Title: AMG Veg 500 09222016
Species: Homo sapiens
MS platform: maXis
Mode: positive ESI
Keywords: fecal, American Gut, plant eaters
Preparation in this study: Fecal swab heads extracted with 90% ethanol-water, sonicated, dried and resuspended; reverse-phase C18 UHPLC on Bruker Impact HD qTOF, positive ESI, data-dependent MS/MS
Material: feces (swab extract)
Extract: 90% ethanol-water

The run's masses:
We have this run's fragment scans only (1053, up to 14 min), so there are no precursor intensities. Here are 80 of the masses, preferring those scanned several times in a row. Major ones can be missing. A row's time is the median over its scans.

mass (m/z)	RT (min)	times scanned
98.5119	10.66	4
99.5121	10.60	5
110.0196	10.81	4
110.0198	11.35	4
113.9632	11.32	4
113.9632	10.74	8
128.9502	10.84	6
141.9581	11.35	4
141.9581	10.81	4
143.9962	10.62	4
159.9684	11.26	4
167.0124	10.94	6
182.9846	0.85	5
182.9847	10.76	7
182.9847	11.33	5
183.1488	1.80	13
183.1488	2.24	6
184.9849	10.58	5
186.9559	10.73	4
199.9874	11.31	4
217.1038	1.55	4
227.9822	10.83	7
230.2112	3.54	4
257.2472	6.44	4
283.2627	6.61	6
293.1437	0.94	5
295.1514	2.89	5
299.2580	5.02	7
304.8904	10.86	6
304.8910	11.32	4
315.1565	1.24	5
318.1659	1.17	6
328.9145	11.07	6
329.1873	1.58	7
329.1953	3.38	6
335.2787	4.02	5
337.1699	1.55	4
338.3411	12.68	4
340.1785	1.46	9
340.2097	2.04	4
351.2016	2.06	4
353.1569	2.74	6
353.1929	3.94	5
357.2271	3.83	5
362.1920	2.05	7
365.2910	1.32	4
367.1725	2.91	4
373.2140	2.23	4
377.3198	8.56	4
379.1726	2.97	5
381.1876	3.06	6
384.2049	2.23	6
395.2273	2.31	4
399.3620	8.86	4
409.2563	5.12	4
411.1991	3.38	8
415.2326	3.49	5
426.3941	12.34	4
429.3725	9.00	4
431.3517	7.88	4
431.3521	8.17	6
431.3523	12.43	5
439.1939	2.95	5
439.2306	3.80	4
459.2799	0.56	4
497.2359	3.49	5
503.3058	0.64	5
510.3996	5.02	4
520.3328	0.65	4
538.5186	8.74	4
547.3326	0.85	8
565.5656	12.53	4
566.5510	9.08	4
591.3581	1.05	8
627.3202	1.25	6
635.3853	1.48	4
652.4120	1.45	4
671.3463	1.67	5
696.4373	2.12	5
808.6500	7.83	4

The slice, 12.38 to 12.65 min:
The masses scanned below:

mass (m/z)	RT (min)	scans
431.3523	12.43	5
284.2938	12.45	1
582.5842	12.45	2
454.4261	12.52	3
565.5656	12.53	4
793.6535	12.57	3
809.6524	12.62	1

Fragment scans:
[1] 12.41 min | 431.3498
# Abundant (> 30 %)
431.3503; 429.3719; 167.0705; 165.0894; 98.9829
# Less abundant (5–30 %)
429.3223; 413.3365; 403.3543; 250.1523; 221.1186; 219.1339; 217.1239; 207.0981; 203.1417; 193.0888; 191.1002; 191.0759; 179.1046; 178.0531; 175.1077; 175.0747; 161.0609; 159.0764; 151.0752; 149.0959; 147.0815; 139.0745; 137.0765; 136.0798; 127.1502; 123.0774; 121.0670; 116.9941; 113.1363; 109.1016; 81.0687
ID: Composition C26H48NaO3+; not identified further. Another ion of the same compound would help confirm this.

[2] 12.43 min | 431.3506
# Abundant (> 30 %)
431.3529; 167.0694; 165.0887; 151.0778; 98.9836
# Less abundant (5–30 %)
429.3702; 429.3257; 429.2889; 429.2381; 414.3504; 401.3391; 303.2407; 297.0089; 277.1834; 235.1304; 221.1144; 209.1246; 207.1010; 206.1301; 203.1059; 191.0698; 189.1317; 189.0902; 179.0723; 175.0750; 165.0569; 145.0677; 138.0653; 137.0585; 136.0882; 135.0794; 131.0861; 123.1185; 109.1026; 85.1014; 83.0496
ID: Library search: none. Formula: undetermined. Small ions: 138.0653 C6H8N3O+, 85.1014 C6H13+.

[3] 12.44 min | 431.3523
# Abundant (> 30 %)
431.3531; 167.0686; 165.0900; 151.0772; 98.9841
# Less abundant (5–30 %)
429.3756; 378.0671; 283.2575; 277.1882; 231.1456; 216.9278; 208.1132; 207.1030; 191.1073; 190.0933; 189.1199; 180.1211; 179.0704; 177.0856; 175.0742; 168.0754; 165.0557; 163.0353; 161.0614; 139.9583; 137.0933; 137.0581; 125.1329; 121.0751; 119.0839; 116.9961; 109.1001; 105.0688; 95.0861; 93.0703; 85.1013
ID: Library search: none. Formula: undetermined. Small ions: 121.0751 C7H9N2+, 109.1001 C8H13+, 85.1013 C6H13+.

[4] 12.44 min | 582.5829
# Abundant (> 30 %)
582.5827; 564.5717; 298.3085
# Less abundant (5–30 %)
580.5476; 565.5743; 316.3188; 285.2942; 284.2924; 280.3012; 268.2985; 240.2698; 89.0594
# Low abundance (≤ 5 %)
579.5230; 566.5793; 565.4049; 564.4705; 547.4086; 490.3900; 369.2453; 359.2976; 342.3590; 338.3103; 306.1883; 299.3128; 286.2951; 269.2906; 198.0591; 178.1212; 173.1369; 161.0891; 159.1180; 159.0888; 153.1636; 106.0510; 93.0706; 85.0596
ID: Composition C37H76NO3+; not identified further.

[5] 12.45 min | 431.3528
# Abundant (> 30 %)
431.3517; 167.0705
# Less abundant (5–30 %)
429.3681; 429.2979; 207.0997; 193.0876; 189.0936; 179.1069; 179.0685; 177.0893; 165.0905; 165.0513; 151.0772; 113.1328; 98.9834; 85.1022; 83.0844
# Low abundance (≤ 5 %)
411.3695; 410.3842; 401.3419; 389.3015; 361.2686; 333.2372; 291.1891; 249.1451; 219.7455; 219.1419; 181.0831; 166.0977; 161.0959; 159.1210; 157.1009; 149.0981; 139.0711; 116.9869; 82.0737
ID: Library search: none. Formula: undetermined. Small ions: 165.0905 C10H13O2+, 157.1009 C12H13+.

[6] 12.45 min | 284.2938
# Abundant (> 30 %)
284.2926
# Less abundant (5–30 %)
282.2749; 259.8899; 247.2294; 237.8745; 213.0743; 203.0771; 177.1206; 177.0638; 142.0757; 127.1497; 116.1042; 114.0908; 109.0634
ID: Tentative composition C18H38NO+. Possibly formed in the source.

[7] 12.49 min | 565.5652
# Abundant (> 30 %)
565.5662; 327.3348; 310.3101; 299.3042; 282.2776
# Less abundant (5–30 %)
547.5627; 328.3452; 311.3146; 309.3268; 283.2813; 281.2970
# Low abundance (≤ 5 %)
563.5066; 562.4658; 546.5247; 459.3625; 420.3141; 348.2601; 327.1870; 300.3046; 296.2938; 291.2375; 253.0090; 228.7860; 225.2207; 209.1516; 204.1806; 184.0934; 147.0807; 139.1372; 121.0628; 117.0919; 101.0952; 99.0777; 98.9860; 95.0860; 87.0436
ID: Tentatively N-[2-(hexadecanoylamino)ethyl]octadecanamide, CCCCCCCCCCCCCCCCCC(=O)NCCNC(=O)CCCCCCCCCCCCCCC or a related isomer (C36H72N2O2, [M+H]+). Confidence 0.52.
Annotated peaks:
565.5662 precursor
327.3348 C20H43N2O+
310.3101 C20H40NO+
299.3042 C18H39N2O+
282.2776 C18H36NO+
225.2207 C15H29O+
Chance of each structure for C36H72N2O2 [M+H]+:
N-[2-(hexadecanoylamino)ethyl]octadecanamide, CCCCCCCCCCCCCCCCCC(=O)NCCNC(=O)CCCCCCCCCCCCCCC, p=42%
not listed, p=58%

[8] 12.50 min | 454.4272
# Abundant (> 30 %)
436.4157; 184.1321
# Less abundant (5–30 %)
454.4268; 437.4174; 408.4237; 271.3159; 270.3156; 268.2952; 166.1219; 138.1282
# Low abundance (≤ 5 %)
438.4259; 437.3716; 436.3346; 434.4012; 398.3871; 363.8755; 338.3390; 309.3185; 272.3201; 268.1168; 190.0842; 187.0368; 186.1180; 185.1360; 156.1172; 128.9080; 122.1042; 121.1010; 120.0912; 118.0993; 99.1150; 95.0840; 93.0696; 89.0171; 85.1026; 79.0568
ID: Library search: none. Formula: undetermined. Mass differences fit H2O to 436.4157. Small ions: 166.1219 C10H16NO+.

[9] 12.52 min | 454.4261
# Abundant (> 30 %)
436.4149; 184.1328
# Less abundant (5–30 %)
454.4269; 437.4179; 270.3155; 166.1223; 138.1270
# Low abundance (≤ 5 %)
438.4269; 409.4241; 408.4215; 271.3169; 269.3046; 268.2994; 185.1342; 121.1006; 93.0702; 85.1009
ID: Tentatively 10-(octadecylamino)-10-oxodecanoic acid, CCCCCCCCCCCCCCCCCCNC(=O)CCCCCCCCC(=O)O or a related isomer (C28H55NO3, [M+H]+). Confidence 0.67.
Annotated peaks:
454.4269 precursor
436.4149 C28H54NO2+ (loss of H2O)
270.3155 C18H40N+
184.1328 C10H18NO2+
166.1223 C10H16NO+
138.1270 C9H16N+

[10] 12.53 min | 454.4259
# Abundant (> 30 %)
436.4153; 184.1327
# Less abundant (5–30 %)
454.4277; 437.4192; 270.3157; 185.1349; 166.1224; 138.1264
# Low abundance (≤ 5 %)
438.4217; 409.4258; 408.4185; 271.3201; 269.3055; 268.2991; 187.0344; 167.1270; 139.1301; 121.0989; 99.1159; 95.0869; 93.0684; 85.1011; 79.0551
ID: Composition C28H56NO3+; not identified further.

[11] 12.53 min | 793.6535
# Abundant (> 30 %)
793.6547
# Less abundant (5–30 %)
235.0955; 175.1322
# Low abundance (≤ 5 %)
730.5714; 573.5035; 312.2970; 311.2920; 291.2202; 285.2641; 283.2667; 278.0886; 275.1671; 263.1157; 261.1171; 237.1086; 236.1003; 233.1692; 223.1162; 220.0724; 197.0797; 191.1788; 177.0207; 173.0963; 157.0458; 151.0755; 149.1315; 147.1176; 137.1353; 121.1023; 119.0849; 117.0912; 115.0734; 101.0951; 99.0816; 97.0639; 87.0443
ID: Tentative composition C48H89O8+.

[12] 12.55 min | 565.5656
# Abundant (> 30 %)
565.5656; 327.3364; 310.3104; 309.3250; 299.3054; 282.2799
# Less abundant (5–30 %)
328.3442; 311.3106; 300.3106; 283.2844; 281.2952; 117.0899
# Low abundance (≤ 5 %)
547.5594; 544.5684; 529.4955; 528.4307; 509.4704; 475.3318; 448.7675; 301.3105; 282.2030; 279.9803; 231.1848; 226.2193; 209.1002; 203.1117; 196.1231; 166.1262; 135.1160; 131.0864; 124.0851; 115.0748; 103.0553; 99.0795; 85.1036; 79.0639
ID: Composition C36H73N2O2+; not identified further. Confidence 1.00.
Annotated peaks:
565.5656 precursor
327.3364 C20H43N2O+
310.3104 C20H40NO+
309.3250 C20H41N2+
299.3054 C18H39N2O+
117.0899 C6H13O2+
115.0748 C6H11O2+

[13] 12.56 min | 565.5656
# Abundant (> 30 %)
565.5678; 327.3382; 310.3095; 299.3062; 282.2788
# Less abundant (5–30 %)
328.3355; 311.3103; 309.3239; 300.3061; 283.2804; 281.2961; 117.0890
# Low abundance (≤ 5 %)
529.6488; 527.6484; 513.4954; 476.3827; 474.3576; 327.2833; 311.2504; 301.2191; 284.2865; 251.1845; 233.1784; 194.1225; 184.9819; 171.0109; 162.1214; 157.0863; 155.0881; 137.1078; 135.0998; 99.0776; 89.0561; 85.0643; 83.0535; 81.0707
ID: Tentative composition C36H73N2O2+. This spectrum alone may not be enough to confirm it.

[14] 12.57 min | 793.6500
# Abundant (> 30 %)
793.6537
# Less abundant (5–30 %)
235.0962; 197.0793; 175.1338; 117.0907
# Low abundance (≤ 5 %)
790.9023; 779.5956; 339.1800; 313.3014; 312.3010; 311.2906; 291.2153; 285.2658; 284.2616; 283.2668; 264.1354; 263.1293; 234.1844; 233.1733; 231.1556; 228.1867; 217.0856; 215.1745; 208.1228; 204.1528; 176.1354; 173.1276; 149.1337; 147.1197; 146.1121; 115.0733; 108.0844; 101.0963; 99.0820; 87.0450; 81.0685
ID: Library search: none. Formula: undetermined. Small ions: 173.1276 C8H17N2O2+, 117.0907 C6H13O2+, 101.0963 C6H13O+.

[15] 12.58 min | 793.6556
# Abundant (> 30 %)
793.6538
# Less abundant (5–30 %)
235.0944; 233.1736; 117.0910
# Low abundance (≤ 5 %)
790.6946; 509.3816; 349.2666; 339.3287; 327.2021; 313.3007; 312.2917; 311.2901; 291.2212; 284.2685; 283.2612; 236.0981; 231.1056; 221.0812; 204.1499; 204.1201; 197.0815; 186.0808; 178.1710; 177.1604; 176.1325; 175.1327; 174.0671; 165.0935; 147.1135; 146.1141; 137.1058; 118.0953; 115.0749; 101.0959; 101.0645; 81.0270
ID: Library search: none. Formula: undetermined. Small ions: 117.0910 C6H13O2+, 115.0749 C6H11O2+, 101.0959 C6H13O+.

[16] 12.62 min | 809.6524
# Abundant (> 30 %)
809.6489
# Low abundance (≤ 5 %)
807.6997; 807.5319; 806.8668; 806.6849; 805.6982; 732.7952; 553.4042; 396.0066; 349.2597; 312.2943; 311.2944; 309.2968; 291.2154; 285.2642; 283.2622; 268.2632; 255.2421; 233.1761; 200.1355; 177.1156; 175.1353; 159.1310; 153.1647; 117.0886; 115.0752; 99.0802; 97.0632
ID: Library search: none. Formula: undetermined. Small ions: 115.0752 C6H11O2+, 99.0802 C6H11O+.

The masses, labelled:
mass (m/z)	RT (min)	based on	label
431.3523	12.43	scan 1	probably C26H48NaO3+
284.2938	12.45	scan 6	tentatively C18H38NO+
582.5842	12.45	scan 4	probably C37H76NO3+
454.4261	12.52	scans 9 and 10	tentatively 10-(octadecylamino)-10-oxodecanoic acid or an isomer, C28H55NO3 [M+H]+, usually a lab contaminant
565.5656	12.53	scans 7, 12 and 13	tentatively N-[2-(hexadecanoylamino)ethyl]octadecanamide or an isomer, C36H72N2O2 [M+H]+, usually a lab contaminant
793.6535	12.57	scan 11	tentatively C48H89O8+
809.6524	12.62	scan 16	no label